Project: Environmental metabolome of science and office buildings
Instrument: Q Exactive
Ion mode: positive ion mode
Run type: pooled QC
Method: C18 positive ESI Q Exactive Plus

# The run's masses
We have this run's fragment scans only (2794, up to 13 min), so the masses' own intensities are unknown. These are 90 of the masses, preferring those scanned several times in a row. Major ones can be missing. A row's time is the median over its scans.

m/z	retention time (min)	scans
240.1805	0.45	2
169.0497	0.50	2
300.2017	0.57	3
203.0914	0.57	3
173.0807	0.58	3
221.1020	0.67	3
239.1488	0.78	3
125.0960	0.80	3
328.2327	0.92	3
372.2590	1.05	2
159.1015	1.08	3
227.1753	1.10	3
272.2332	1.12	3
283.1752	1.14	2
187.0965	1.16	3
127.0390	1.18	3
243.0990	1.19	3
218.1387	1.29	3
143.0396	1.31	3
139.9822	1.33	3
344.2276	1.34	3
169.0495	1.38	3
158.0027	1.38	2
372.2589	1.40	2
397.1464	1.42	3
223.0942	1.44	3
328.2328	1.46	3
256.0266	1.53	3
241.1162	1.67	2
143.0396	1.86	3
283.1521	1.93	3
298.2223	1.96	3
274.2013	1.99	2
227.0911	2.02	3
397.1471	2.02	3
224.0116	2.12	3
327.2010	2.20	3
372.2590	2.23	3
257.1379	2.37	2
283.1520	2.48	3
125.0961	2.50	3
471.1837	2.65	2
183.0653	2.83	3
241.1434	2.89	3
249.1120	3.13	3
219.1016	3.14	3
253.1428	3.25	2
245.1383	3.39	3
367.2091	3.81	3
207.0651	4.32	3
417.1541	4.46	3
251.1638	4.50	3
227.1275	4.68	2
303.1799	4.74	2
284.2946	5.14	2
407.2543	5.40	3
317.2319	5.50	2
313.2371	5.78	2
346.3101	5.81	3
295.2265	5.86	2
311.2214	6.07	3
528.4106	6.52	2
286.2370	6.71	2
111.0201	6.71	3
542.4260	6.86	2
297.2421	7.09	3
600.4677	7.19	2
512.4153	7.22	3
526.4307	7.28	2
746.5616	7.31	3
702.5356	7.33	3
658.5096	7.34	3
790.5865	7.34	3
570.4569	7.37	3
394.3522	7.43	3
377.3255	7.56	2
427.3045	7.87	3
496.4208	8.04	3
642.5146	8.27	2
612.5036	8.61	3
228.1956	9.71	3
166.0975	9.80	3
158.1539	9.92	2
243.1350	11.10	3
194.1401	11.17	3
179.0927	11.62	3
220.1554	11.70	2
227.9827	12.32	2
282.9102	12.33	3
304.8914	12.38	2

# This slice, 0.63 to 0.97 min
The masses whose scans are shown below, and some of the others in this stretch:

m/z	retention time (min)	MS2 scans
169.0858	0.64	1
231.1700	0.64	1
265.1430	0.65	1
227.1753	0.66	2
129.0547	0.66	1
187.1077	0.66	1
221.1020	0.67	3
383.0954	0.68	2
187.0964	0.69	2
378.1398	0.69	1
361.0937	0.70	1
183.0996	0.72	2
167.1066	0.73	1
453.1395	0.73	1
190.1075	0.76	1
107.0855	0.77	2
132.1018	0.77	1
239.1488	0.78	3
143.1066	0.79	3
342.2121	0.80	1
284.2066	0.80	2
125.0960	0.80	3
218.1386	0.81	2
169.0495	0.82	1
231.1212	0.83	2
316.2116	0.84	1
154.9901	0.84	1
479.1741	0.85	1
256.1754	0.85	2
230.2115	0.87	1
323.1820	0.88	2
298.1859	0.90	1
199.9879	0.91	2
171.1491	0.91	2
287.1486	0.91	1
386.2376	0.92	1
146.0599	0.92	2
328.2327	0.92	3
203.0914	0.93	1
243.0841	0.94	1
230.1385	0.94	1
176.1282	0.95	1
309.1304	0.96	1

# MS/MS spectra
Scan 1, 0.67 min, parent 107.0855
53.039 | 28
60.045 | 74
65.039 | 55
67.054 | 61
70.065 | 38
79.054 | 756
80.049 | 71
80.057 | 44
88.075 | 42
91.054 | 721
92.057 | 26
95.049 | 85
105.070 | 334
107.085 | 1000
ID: Ion formula C8H11+; adduct and structure open. May be an in-source fragment.
Peak assignments:
107.085: precursor
91.054: C7H7+ (loss of CH4)
79.054: C6H7+ (loss of C2H4)
67.054: C5H7+ (loss of C3H4)
65.039: C5H5+ (loss of C3H6)

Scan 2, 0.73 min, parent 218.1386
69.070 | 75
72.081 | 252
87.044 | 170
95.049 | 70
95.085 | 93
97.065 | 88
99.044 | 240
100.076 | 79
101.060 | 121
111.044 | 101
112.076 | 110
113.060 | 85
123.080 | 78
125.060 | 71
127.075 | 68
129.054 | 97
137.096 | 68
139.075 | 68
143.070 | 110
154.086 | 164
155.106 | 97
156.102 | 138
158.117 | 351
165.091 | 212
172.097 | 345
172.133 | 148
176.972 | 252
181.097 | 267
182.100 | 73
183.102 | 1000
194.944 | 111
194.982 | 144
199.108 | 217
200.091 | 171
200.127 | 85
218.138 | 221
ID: Ion formula C10H20NO4+; adduct and structure open.
Peak assignments:
218.138: precursor
200.127: C10H18NO3+ (loss of H2O)
183.102: C10H15O3+ (loss of H2O + NH3)
172.133: C9H18NO2+ (loss of CH2O2)
172.097: C8H14NO3+ (loss of C2H6O)
165.091: C10H13O2+ (loss of 2 H2O + NH3)
158.117: C8H16NO2+ (loss of C2H4O2)
156.102: C8H14NO2+ (loss of C2H6O2)
155.106: C9H15O2+ (loss of CH5NO2)
154.086: C8H12NO2+
143.070: C7H11O3+ (loss of C3H9NO)
139.075: C8H11O2+
137.096: C9H13O+
129.054: C6H9O3+ (loss of C4H11NO)
127.075: C7H11O2+ (loss of C3H9NO2)
125.060: C7H9O2+
123.080: C8H11O+
113.060: C6H9O2+
112.076: C6H10NO+
111.044: C6H7O2+
101.060: C5H9O2+
100.076: C5H10NO+
99.044: C5H7O2+
97.065: C6H9O+
95.085: C7H11+
95.049: C6H7O+
87.044: C4H7O2+
72.081: C4H10N+
69.070: C5H9+

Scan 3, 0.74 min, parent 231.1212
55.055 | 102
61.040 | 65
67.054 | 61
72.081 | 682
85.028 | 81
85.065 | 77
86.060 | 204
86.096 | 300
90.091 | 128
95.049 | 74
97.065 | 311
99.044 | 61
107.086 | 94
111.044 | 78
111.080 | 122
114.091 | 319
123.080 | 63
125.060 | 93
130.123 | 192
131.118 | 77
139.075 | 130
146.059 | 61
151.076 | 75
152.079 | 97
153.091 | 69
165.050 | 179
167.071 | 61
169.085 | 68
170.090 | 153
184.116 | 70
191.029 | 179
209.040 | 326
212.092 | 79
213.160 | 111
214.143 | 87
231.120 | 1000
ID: Low-mass fragments fit 125.060 C7H9O2+, 123.080 C8H11O+, 114.091 C6H12NO+, 111.080 C7H11O+, 111.044 C6H7O2+, 107.086 C8H11+, 99.044 C5H7O2+, 97.065 C6H9O+, 95.049 C6H7O+, 90.091 C4H12NO+, 86.096 C5H12N+, 86.060 C4H8NO+, 85.065 C5H9O+, 85.028 C4H5O2+, 72.081 C4H10N+, 67.054 C5H7+, 55.055 C4H7+. Often a marker: 86.096 (leucine or isoleucine immonium); isomers are possible. Formula: undetermined. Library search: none.

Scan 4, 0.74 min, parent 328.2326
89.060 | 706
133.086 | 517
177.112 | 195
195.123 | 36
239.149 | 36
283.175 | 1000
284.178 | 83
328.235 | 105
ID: [M+NH4]+ of C14H30O7; best candidate, uncertain: CCOCCOCCOCCOCCOCCOCCO. Likely class: Organooxygen compounds.
Candidates for C14H30O7 [M+NH4]+, with the chance of each:
CCOCCOCCOCCOCCOCCOCCO (0.63)
other (0.37)
Peak assignments:
328.235: precursor
283.175: C12H27O7+ (loss of C2H7N)
177.112: C8H17O4+
133.086: C6H13O3+
89.060: C4H9O2+

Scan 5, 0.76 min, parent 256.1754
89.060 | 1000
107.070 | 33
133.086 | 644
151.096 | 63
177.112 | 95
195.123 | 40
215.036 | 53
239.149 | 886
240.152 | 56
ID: pentaethylene glycol, OCCOCCOCCOCCOCCO; C10H22O6, [M+NH4]+. No standard was run. Likely class: Organooxygen compounds.
Candidates for C10H22O6 [M+NH4]+, with the chance of each:
pentaethylene glycol, OCCOCCOCCOCCOCCO (0.90)
other (0.10)
Peak assignments:
239.149: C10H23O6+ (loss of NH3)
195.123: C8H19O5+ (piece *OCCOCCOCCOCCO)
177.112: C8H17O4+ (piece *CCOCCOCCOCCO)
151.096: C6H15O4+ (piece *OCCOCCOCCO)
133.086: C6H13O3+ (piece *CCOCCOCCO)
89.060: C4H9O2+ (piece *CCOCCO)

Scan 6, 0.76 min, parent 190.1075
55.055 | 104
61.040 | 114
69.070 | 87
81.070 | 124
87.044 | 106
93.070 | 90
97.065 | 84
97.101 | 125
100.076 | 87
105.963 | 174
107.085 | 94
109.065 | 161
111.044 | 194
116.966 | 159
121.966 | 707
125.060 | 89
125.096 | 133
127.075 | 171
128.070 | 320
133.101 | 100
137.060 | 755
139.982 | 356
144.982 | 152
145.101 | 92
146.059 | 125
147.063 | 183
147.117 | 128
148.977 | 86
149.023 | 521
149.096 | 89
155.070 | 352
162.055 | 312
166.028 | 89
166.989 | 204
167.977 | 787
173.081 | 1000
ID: Best ion formula, uncertain: C8H16NO4+.

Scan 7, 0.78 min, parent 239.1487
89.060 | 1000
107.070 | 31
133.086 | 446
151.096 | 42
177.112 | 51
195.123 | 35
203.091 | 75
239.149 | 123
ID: Appears at about the same time as scan 5, and together they fit one molecule, C10H22O6, as [M+NH4]+ there and [M+H]+ here. So this ion is probably C10H23O6+.
Peak assignments:
239.149: precursor
177.112: C8H17O4+ (loss of C2H6O2)
151.096: C6H15O4+ (loss of C4H8O2)
133.086: C6H13O3+
89.060: C4H9O2+

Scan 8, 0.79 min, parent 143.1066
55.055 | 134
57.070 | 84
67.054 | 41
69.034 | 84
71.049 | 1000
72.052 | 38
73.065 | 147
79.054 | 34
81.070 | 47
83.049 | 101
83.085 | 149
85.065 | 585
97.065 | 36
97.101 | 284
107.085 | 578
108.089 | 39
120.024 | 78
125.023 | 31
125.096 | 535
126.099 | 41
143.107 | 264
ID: Likely formula C8H14O2 ([M+H]+, ion C8H15O2+).
Peak assignments:
143.107: precursor
125.096: C8H13O+ (loss of H2O)
107.085: C8H11+ (loss of 2 H2O)
97.101: C7H13+ (loss of CH2O2)
85.065: C5H9O+ (loss of C3H6O)
83.085: C6H11+ (loss of C2H4O2)
83.049: C5H7O+ (loss of C3H8O)
81.070: C6H9+ (loss of C2H6O2)
73.065: C4H9O+ (loss of C4H6O)
71.049: C4H7O+ (loss of C4H8O)
69.034: C4H5O+ (loss of C4H10O)
67.054: C5H7+ (loss of C3H8O2)
57.070: C4H9+ (loss of C4H6O2)
55.055: C4H7+ (loss of C4H8O2)

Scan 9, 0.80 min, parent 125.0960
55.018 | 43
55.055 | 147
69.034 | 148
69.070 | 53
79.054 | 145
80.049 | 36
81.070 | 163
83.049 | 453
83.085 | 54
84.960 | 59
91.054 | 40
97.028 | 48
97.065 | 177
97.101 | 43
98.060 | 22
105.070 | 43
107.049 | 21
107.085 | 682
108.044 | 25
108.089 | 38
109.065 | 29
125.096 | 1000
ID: Ion formula C8H13O+; adduct and structure open.
Peak assignments:
125.096: precursor
109.065: C7H9O+ (loss of CH4)
107.085: C8H11+ (loss of H2O)
97.101: C7H13+ (loss of CO)
97.065: C6H9O+ (loss of C2H4)
91.054: C7H7+
83.085: C6H11+ (loss of C2H2O)
83.049: C5H7O+ (loss of C3H6)
81.070: C6H9+ (loss of C2H4O)
79.054: C6H7+ (loss of C2H6O)
69.070: C5H9+ (loss of C3H4O)
69.034: C4H5O+ (loss of C4H8)
55.055: C4H7+ (loss of C4H6O)
55.018: C3H3O+ (loss of C5H10)

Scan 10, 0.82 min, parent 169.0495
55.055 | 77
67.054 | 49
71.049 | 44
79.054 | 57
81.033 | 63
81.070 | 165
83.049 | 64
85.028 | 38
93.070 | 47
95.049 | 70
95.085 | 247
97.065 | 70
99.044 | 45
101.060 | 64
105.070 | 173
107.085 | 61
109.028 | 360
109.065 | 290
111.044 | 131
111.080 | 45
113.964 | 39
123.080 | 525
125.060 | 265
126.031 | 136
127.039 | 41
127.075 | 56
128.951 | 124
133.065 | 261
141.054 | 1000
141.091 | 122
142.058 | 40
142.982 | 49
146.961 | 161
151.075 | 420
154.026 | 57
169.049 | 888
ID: Likely formula C8H8O4 ([M+H]+, ion C8H9O4+).
Candidates for C8H8O4 [M+H]+, with the chance of each:
2,6-Dimethoxyquinone, COC1=CC(=O)C=C(OC)C1=O (0.18)
2,5-Dimethoxy-1,4-benzoquinone, COC1=CC(=O)C(OC)=CC1=O (0.14)
4,5-dimethoxycyclohexa-3,5-diene-1,2-dione, COC1=CC(=O)C(=O)C=C1OC (0.05)
3,5-dimethoxycyclohexa-3,5-diene-1,2-dione, COC1=CC(=O)C(=O)C(OC)=C1 (0.04)
other (0.59)
Peak assignments:
169.049: precursor
141.054: C7H9O3+ (loss of CO)
127.039: C6H7O3+ (loss of C2H2O)
126.031: C6H6O3+•
125.060: C7H9O2+ (loss of CO2)
111.044: C6H7O2+ (loss of C2H2O2)
109.028: C6H5O2+ (loss of C2H4O2)
99.044: C5H7O2+ (loss of C3H2O2)
97.065: C6H9O+ (loss of C2O3)
95.049: C6H7O+ (loss of C2H2O3)
83.049: C5H7O+ (loss of C3H2O3)
81.070: C6H9+ (loss of C2O4)
81.033: C5H5O+ (loss of C3H4O3)
79.054: C6H7+ (loss of C2H2O4)
71.049: C4H7O+ (loss of C4H2O3)
67.054: C5H7+
55.055: C4H7+

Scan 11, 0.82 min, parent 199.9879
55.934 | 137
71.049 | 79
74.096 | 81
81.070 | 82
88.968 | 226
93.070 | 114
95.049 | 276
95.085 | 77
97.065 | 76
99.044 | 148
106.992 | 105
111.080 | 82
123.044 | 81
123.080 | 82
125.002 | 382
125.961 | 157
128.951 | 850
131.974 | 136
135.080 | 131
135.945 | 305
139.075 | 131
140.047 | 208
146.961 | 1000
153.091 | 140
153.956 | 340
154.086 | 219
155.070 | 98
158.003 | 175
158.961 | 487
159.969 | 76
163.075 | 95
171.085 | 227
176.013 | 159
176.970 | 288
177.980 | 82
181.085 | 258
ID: Likely iron adduct ion: FeC5H8N2O3+.

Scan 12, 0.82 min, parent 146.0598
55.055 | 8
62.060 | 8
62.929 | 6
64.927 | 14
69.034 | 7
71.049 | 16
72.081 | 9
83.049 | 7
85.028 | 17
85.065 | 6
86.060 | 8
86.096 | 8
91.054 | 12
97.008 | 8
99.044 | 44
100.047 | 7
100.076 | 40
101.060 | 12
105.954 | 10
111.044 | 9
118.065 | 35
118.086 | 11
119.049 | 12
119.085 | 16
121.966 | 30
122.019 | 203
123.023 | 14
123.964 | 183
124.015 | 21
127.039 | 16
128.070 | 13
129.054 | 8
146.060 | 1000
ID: Best ion formula, uncertain: C9H8NO+. This scan alone may not settle the call.

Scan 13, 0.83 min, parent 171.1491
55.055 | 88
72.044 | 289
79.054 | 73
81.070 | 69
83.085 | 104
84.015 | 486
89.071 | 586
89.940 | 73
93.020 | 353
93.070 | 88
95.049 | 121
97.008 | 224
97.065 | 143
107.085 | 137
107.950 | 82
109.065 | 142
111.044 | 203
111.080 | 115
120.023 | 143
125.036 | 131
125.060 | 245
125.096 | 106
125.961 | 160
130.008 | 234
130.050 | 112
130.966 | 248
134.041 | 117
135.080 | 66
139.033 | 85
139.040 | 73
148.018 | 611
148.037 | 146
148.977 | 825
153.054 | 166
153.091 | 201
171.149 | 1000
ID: Ion formula C9H19N2O+; adduct and structure open. This scan alone may not settle the call. Some main peaks are unassigned, so the spectrum may be mixed.

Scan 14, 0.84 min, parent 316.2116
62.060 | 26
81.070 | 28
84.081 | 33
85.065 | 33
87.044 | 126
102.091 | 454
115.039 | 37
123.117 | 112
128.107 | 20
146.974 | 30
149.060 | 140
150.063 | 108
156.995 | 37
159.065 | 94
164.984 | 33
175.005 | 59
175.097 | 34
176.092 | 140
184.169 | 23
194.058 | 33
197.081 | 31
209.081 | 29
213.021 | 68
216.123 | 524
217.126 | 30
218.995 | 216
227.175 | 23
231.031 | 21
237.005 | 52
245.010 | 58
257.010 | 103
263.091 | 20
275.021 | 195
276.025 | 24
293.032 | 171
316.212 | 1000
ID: Likely formula C16H29NO5 ([M+H]+, ion C16H30NO5+).
Candidates for C16H29NO5 [M+H]+, with the chance of each:
COC(=O)CCC(=O)OCCN1C(C)(C)CC(O)CC1(C)C (0.19)
C=C(CC(=O)OC)OOCCN1C(C)(C)CC(O)CC1(C)C (0.17)
COC(=O)CCC(=O)OCCN1C(C)(C)CCC(O)C1(C)C (0.07)
other (0.57)
Peak assignments:
316.212: precursor
216.123: C10H18NO4+
184.169: C11H22NO+
176.092: C7H14NO4+
175.097: C8H15O4+
159.065: C7H11O4+
149.060: C9H9O2+
123.117: C9H15+
115.039: C5H7O3+
102.091: C5H12NO+
87.044: C4H7O2+
85.065: C5H9O+
84.081: C5H10N+
81.070: C6H9+
62.060: C2H8NO+

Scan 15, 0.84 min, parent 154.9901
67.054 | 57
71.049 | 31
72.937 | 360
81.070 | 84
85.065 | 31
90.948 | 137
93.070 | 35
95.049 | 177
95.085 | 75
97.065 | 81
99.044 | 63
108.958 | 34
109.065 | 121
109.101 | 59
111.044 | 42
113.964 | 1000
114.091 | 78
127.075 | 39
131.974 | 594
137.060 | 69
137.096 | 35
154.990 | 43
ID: Likely iron adduct ion: FeC4H7N2O+.

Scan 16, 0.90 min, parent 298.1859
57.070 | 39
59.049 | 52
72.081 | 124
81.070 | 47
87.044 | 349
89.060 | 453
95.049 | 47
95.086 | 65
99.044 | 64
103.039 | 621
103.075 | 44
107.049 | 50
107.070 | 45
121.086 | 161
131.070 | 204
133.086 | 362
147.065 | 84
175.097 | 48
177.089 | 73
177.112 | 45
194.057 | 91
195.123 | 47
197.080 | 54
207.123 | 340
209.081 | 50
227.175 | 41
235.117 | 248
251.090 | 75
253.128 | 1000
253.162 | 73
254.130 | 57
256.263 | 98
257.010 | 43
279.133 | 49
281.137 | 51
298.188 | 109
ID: Likely formula C12H24O7 ([M+NH4]+, ion C12H28NO7+). Likely class: Carboxylic acids and derivatives.
Candidates for C12H24O7 [M+NH4]+, with the chance of each:
CCOC(=O)COCCOCCOCCOCCO (0.48)
other (0.52)
Peak assignments:
298.188: precursor
253.128: C10H21O7+ (loss of C2H7N)
235.117: C10H19O6+
207.123: C9H19O5+ (loss of C3H9NO2)
195.123: C8H19O5+
177.112: C8H17O4+
147.065: C6H11O4+
133.086: C6H13O3+
131.070: C6H11O3+
121.086: C5H13O3+
107.070: C4H11O3+
107.049: C7H7O+
103.075: C5H11O2+
103.039: C4H7O3+
99.044: C5H7O2+
95.086: C7H11+
95.049: C6H7O+
89.060: C4H9O2+
87.044: C4H7O2+
81.070: C6H9+
59.049: C3H7O+

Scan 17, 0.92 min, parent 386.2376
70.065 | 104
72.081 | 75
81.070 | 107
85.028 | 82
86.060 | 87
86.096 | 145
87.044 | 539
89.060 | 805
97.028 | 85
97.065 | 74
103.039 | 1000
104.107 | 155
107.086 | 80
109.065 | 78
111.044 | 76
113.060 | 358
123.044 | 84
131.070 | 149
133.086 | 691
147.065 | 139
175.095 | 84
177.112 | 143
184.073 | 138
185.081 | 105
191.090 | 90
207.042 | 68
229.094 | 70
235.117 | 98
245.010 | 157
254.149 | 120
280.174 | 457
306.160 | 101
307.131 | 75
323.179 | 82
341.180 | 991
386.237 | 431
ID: Ion formula C16H36NO9+; adduct and structure open.
Peak assignments:
386.237: precursor
341.180: C14H29O9+ (loss of C2H7N)
280.174: C12H26NO6+
185.081: C9H13O4+
177.112: C8H17O4+
147.065: C6H11O4+
133.086: C6H13O3+
131.070: C6H11O3+
123.044: C7H7O2+
113.060: C6H9O2+
111.044: C6H7O2+
109.065: C7H9O+
107.086: C8H11+
103.039: C4H7O3+
97.065: C6H9O+
97.028: C5H5O2+
89.060: C4H9O2+
87.044: C4H7O2+
85.028: C4H5O2+
81.070: C6H9+

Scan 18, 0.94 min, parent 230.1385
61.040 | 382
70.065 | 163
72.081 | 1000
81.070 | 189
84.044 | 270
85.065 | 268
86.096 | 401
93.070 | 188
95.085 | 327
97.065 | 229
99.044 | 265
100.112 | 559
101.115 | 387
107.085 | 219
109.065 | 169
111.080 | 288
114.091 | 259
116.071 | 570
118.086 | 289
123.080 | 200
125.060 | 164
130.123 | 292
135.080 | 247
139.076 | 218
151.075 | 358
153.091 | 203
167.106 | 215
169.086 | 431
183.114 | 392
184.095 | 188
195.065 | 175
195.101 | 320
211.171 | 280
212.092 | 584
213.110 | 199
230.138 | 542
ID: Ion formula C11H20NO4+; adduct and structure open.
Peak assignments:
230.138: precursor
195.101: C11H15O3+ (loss of H2O + NH3)
169.086: C9H13O3+ (loss of C2H7NO)
167.106: C10H15O2+ (loss of CH5NO2)
153.091: C9H13O2+ (loss of C2H7NO2)
151.075: C9H11O2+
139.076: C8H11O2+ (loss of C3H9NO2)
135.080: C9H11O+
125.060: C7H9O2+
123.080: C8H11O+
111.080: C7H11O+
109.065: C7H9O+
107.085: C8H11+
99.044: C5H7O2+
97.065: C6H9O+
95.085: C7H11+
93.070: C7H9+
85.065: C5H9O+
81.070: C6H9+

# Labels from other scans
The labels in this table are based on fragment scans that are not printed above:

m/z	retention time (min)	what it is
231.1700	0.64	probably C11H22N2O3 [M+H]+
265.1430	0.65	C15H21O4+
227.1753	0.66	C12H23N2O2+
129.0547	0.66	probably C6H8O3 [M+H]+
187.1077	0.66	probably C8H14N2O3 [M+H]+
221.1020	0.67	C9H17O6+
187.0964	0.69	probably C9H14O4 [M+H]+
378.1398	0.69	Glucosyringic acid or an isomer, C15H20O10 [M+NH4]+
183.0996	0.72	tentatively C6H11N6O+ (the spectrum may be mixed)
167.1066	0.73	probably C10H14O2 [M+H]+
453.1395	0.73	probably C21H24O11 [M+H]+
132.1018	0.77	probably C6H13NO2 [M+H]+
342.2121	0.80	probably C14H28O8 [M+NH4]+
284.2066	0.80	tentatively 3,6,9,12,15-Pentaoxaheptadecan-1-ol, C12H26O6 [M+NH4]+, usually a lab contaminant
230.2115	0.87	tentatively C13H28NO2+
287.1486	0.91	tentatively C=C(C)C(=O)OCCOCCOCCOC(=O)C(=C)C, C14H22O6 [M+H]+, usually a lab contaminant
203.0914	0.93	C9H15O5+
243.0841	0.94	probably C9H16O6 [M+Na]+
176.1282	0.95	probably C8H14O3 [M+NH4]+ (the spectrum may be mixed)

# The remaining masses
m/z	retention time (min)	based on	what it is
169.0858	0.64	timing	probably [M+H-H2O]+ of the molecule that gives 187.0964 (C9H14O4)
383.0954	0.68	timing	probably [M+Na]+ of the molecule that gives 378.1398 (Glucosyringic acid or an isomer)
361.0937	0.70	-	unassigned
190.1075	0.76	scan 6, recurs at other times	tentatively C8H16NO4+ (perhaps background, or a peak's tail)
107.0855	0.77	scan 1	C8H11+
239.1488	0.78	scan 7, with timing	probably [M+H]+ of the molecule that gives 256.1754 (pentaethylene glycol), usually a lab contaminant
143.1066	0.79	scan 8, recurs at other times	probably C8H14O2 [M+H]+ (perhaps background, or a peak's tail)
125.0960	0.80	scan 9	C8H13O+
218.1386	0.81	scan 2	C10H20NO4+
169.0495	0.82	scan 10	probably C8H8O4 [M+H]+
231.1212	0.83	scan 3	unassigned
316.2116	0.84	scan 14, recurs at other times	probably C16H29NO5 [M+H]+ (perhaps background, or a peak's tail)
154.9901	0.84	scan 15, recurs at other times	probably an iron adduct ion (perhaps background, or a peak's tail)
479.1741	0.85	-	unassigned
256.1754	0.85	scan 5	pentaethylene glycol, C10H22O6 [M+NH4]+, usually a lab contaminant
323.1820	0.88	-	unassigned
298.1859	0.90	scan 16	probably C12H24O7 [M+NH4]+
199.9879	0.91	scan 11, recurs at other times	probably an iron adduct ion (perhaps background, or a peak's tail)
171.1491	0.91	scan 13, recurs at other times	probably C9H19N2O+ (the spectrum may be mixed) (perhaps background, or a peak's tail)
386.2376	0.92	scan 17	C16H36NO9+
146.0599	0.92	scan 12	tentatively C9H8NO+
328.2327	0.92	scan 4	tentatively CCOCCOCCOCCOCCOCCOCCO, C14H30O7 [M+NH4]+, usually a lab contaminant
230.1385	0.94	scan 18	C11H20NO4+
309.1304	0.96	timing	probably [M+Na]+ of the molecule that gives 287.1486 (tentatively C=C(C)C(=O)OCCOCCOCCOC(=O)C(=C)C), usually a lab contaminant

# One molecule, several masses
- At 0.69 min, 2 masses probably come from one molecule, C9H14O4: 187.0964 [M+H]+ and 169.0858 [M+H-H2O]+.
- At 0.69 min, 2 masses probably come from one molecule, Glucosyringic acid or an isomer (C15H20O10): 378.1398 [M+NH4]+ and 383.0954 [M+Na]+.
- At 0.85 min, 2 masses probably come from one molecule, pentaethylene glycol (C10H22O6), usually a lab contaminant: 256.1754 [M+NH4]+ and 239.1488 [M+H]+.
- At 0.91 min, 2 masses probably come from one molecule, tentatively C=C(C)C(=O)OCCOCCOCCOC(=O)C(=C)C (C14H22O6), usually a lab contaminant: 287.1486 [M+H]+ and 309.1304 [M+Na]+.